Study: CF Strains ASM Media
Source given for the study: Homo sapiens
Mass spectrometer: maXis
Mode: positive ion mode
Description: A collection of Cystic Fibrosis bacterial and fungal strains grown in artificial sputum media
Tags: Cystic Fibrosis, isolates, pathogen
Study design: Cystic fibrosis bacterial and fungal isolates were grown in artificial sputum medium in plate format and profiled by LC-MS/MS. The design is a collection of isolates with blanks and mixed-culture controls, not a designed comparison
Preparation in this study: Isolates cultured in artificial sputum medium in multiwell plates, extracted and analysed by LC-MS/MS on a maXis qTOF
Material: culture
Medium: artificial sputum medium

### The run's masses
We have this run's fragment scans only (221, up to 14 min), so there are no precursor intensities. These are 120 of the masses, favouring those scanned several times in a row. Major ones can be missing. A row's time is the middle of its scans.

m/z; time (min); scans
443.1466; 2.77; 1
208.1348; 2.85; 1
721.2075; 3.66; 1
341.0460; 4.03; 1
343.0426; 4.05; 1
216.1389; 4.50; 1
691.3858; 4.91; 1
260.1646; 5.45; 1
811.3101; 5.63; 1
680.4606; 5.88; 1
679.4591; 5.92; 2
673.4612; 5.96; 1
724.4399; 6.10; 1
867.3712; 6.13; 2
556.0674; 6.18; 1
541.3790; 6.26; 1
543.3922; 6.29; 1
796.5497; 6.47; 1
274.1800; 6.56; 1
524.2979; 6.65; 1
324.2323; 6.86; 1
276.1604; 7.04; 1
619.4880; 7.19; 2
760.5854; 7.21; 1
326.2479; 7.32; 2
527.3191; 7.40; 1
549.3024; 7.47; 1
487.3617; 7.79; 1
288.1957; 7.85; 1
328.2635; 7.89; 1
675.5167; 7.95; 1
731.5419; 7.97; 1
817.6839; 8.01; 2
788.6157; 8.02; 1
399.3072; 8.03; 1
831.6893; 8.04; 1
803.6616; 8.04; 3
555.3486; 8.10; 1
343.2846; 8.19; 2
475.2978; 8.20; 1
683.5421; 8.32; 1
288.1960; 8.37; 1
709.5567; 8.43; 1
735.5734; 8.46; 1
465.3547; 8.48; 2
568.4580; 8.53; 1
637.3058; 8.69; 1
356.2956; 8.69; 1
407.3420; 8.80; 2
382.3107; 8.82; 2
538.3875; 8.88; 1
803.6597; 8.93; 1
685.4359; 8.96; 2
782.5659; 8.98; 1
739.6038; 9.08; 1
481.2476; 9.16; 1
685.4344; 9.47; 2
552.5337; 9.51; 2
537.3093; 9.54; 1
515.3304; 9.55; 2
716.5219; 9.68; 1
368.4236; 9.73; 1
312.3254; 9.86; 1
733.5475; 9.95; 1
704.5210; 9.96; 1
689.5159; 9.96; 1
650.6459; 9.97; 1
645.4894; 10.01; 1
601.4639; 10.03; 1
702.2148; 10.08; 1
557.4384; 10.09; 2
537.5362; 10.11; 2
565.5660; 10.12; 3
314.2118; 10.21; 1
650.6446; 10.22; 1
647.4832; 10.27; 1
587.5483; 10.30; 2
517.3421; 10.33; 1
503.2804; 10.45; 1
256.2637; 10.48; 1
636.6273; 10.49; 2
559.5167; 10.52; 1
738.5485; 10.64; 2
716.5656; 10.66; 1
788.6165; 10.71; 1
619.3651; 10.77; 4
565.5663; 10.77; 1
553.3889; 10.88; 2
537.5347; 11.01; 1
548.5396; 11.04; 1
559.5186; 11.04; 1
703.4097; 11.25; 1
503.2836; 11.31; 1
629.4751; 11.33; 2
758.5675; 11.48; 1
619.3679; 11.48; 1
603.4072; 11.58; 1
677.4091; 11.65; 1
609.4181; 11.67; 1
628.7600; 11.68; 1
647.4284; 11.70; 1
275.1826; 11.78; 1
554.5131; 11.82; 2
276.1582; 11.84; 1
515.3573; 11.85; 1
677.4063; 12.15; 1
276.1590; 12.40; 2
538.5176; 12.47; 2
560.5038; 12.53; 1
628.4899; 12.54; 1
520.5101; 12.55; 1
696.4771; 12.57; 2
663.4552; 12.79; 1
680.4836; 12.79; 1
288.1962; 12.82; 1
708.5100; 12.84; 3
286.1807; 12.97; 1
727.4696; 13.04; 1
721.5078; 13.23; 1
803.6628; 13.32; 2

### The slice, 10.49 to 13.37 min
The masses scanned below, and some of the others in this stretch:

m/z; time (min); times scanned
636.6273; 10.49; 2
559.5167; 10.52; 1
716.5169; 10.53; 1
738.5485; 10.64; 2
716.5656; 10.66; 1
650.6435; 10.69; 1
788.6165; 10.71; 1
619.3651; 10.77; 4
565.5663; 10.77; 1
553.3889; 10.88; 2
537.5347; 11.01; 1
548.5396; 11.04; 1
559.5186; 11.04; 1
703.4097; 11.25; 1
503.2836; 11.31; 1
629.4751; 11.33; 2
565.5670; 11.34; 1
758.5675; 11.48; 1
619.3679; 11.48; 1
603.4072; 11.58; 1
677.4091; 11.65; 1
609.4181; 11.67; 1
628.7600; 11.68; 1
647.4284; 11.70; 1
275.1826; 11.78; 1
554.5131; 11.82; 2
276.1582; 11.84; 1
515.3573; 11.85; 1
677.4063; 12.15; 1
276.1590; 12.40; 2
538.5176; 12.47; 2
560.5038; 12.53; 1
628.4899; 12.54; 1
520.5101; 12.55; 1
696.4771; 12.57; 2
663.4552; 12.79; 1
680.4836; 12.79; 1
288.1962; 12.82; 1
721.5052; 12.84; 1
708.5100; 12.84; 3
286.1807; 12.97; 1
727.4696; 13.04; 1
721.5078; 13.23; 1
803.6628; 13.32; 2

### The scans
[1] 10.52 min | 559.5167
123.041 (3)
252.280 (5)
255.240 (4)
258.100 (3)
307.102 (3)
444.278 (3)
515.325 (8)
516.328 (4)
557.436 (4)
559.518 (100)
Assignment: Ion formula C34H68N2NaO2+; adduct and structure open. Another ion of the same compound would help confirm this.

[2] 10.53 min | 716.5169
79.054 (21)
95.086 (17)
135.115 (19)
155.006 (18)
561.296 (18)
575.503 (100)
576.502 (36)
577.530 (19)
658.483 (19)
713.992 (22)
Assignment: Tentative composition C39H75NO8P+. This scan alone may not settle the call.

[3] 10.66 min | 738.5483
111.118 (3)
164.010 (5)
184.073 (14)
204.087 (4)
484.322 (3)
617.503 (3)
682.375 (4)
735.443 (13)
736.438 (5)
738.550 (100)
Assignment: Fragments with one fitting formula: 111.118 C8H15+.

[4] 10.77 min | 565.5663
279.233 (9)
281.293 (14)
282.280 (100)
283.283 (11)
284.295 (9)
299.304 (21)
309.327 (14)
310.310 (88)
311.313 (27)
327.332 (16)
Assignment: Likely N-[2-(hexadecanoylamino)ethyl]octadecanamide, CCCCCCCCCCCCCCCCCC(=O)NCCNC(=O)CCCCCCCCCCCCCCC or a close isomer (C36H72N2O2, [M+H]+). Estimated probability 0.74. Class: Fatty Acyls.
Peak formulas, by exact mass: 279.233 = C18H31O2+; 281.293 = C18H37N2+; 282.280 = C18H36NO+; 284.295 = C18H38NO+; 299.304 = C18H39N2O+; 309.327 = C20H41N2+; 310.310 = C20H40NO+

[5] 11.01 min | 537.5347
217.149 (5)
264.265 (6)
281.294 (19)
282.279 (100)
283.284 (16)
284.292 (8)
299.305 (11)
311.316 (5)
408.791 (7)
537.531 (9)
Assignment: Ion C34H69N2O2+, likely [M+H]+ of C34H68N2O2; structure open. Estimated probability 0.79.
Peak formulas, by exact mass: 281.294 = C18H37N2+; 282.279 = C18H36NO+; 299.305 = C18H39N2O+; 537.531 = C34H69N2O2+ precursor
Chance of each structure for C34H68N2O2 [M+H]+: 20% N-[2-(hexadecanoylamino)ethyl]hexadecanamide, CCCCCCCCCCCCCCCC(=O)NCCNC(=O)CCCCCCCCCCCCCCC; 80% other

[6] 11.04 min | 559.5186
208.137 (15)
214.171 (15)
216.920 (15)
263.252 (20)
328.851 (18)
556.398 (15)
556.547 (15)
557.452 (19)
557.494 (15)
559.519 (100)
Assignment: Appears at about the same time as scan 5, and the two masses fit one molecule, C34H68N2O2, as [M+H]+ there and [M+Na]+ here. The ion is then C34H68N2NaO2+.

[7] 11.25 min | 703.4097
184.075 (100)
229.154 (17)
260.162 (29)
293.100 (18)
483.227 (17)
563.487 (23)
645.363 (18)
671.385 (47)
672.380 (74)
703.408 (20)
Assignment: Precursor loses CH4O to 671.385.

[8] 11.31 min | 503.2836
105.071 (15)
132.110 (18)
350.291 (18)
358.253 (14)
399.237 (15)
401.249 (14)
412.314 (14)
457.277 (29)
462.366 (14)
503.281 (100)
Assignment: Precursor loses CH2O2 to 457.277.

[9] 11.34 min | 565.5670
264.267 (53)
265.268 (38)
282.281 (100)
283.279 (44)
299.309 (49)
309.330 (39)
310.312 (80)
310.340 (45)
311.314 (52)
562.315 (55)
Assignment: Tentative composition C36H73N2O2+. Much of the strong signal is not assigned to this ion.

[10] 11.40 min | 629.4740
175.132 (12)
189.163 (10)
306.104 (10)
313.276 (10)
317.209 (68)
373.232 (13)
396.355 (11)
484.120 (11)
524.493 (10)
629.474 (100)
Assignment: Tentative composition C37H66NaO6+. This scan alone may not settle the call. Estimated probability 0.81.
Peak formulas, by exact mass: 175.132 = C9H19O3+; 189.163 = C14H21+; 313.276 = C19H37O3+; 629.474 = C37H66NaO6+ precursor

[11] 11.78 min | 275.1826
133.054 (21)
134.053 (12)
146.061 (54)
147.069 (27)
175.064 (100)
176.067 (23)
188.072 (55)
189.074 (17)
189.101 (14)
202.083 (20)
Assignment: Not annotated.

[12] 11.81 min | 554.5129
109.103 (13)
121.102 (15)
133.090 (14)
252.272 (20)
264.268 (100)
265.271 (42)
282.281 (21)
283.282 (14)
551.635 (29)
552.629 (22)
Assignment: Likely the lipid Cer 34:1;O3 (C34H67NO4, [M+H]+). Much of the strong signal is not assigned to this ion.

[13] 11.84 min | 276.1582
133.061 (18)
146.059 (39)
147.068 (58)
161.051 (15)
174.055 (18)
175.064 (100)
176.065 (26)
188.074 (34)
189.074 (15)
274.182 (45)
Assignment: Ion C16H22NO3+, likely [M+H]+ of C16H21NO3; structure open. Estimated probability 0.81.
Peak formulas, by exact mass: 146.059 = C9H8NO+ (loss of C7H14O2); 174.055 = C10H8NO2+ (loss of C6H14O)

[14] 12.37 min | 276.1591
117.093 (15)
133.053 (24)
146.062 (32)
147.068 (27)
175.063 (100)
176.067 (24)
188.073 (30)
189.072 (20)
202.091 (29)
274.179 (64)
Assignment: Ion C16H22NO3+, likely [M+H]+ of C16H21NO3; structure open. Much of the strong signal is not assigned to this ion.

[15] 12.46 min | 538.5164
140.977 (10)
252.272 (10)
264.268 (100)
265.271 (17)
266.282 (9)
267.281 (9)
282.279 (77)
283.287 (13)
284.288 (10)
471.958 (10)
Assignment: Likely the lipid Cer 34:1;O2 (C34H67NO3, [M+H]+). Estimated probability 0.74.
Peak formulas, by exact mass: 264.268 = C18H34N+; 266.282 = C18H36N+; 282.279 = C18H36NO+

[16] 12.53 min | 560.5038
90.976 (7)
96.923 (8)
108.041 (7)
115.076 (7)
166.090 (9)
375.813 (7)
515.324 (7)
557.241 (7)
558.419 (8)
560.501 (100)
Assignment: Comes out with scan 15, and the two masses fit one molecule, C34H67NO3, as [M+H]+ there and [M+Na]+ here. The ion is then C34H67NNaO3+.

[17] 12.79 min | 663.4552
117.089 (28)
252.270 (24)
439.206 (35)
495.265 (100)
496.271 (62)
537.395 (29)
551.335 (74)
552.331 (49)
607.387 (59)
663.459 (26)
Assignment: [M+H]+ of C42H63O4P; a weak lead is Tris(2,4-di-tert-butylphenyl)phosphate, CC(C)(C)c1ccc(OP(=O)(Oc2ccc(C(C)(C)C)cc2C(C)(C)C)Oc2ccc(C(C)(C)C)cc2C(C)(C)C)c(C(C)(C)C)c1 or something close to it.

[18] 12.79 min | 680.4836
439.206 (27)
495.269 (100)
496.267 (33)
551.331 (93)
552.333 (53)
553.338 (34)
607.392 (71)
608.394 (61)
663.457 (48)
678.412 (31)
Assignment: Appears at about the same time as scan 17, and together they fit one molecule, C42H63O4P, as [M+H]+ there and [M+NH4]+ here. Likely Tris(2,4-di-tert-butylphenyl)phosphate, CC(C)(C)c1ccc(OP(=O)(Oc2ccc(C(C)(C)C)cc2C(C)(C)C)Oc2ccc(C(C)(C)C)cc2C(C)(C)C)c(C(C)(C)C)c1 (C42H63O4P, [M+NH4]+). Estimated probability 0.77. Class: Organic phosphoric acids and derivatives.
Peak formulas, by exact mass: 439.206 = C26H32O4P+; 495.269 = C30H40O4P+ (loss of C12H27N); 551.331 = C34H48O4P+ (loss of C8H19N); 607.392 = C38H56O4P+ (loss of C4H11N); 663.457 = C42H64O4P+ (loss of NH3)
Chance of each structure for C42H63O4P [M+NH4]+: 77% Tris(2,4-di-tert-butylphenyl)phosphate, CC(C)(C)c1ccc(OP(=O)(Oc2ccc(C(C)(C)C)cc2C(C)(C)C)Oc2ccc(C(C)(C)C)cc2C(C)(C)C)c(C(C)(C)C)c1; 23% other

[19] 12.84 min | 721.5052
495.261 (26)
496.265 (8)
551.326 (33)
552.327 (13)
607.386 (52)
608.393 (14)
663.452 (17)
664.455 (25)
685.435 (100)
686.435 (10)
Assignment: Tentative composition C44H70N2O4P+. Another ion of the same compound would help confirm this.

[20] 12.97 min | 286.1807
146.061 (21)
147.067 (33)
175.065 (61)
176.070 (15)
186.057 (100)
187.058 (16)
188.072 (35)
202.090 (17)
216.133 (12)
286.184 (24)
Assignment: Ion C18H24NO2+, likely [M+H]+ of C18H23NO2; structure open. Estimated probability 0.72.
Peak formulas, by exact mass: 146.061 = C9H8NO+ (loss of C9H16O); 186.057 = C11H8NO2+ (loss of C7H16); 188.072 = C11H10NO2+ (loss of C7H14); 286.184 = C18H24NO2+ precursor
Chance of each structure for C18H23NO2 [M+H]+: 17% 1-hydroxy-2-(non-1-en-1-yl)quinolin-4-one, CCCCCCCC=Cc1cc(=O)c2ccccc2n1O; 3% 1-hydroxy-2-[(E)-non-2-enyl]quinolin-4-one, CCCCCCC=CCc1cc(=O)c2ccccc2n1O; 80% other

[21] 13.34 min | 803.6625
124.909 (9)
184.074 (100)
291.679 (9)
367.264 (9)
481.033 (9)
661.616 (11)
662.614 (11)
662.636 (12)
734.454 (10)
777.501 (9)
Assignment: Tentative composition C45H92N2O7P+. Estimated probability 0.57.
Peak formulas, by exact mass: 184.074 = C5H15NO4P+

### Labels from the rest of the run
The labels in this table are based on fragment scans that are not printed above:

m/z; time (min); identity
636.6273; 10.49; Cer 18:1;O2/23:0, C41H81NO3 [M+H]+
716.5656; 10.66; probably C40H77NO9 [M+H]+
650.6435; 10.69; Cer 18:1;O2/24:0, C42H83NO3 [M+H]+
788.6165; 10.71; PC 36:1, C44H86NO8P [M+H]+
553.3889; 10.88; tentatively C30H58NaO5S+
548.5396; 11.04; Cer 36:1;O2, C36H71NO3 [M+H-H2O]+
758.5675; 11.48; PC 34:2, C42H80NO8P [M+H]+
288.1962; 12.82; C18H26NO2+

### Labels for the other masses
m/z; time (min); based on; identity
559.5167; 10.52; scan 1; probably C34H68N2NaO2+
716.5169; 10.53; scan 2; tentatively C39H75NO8P+
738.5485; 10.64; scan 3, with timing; probably [M+Na]+ of the molecule that gives 716.5656 (C40H77NO9)
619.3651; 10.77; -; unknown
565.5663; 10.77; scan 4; likely N-[2-(hexadecanoylamino)ethyl]octadecanamide or an isomer, C36H72N2O2 [M+H]+, usually a lab contaminant
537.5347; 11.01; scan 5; probably C34H68N2O2 [M+H]+
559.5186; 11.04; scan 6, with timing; probably [M+Na]+ of the molecule that gives 537.5347 (C34H68N2O2)
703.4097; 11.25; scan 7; unknown
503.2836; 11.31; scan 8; unknown
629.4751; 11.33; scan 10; tentatively C37H66NaO6+
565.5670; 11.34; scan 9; tentatively C36H73N2O2+ (the spectrum may be mixed)
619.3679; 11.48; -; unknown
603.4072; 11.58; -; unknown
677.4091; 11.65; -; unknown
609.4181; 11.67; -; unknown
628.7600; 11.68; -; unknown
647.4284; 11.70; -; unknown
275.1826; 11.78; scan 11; unknown
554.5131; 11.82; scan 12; likely Cer 34:1;O3, C34H67NO4 [M+H]+ (the spectrum may be mixed)
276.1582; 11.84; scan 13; probably C16H21NO3 [M+H]+
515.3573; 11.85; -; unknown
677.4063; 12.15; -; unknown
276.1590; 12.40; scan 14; probably C16H21NO3 [M+H]+ (the spectrum may be mixed)
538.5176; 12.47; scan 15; likely Cer 34:1;O2, C34H67NO3 [M+H]+
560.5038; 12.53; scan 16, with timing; probably [M+Na]+ of the molecule that gives 538.5176 (likely Cer 34:1;O2)
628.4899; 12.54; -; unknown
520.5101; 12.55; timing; probably [M+H-H2O]+ of the molecule that gives 538.5176 (likely Cer 34:1;O2)
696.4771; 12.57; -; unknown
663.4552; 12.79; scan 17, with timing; probably [M+H]+ of the molecule that gives 680.4836 (likely Tris(2,4-di-tert-butylphenyl)phosphate), usually a lab contaminant
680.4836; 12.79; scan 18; likely Tris(2,4-di-tert-butylphenyl)phosphate, C42H63O4P [M+NH4]+, usually a lab contaminant
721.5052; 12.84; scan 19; tentatively C44H70N2O4P+
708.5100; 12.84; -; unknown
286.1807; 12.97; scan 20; probably C18H23NO2 [M+H]+
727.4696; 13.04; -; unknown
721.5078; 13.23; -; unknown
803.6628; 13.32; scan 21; tentatively C45H92N2O7P+

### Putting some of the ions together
- At 10.66 min, 2 masses probably come from one molecule, C40H77NO9: 716.5656 [M+H]+ and 738.5485 [M+Na]+.
- At 11.01 min, 2 masses probably come from one molecule, C34H68N2O2: 537.5347 [M+H]+ and 559.5186 [M+Na]+.
- At 12.47 min, 3 masses probably come from one molecule, likely Cer 34:1;O2 (C34H67NO3): 538.5176 [M+H]+, 560.5038 [M+Na]+ and 520.5101 [M+H-H2O]+.
- At 12.79 min, 2 masses probably come from one molecule, likely Tris(2,4-di-tert-butylphenyl)phosphate (C42H63O4P), usually a lab contaminant: 680.4836 [M+NH4]+ and 663.4552 [M+H]+.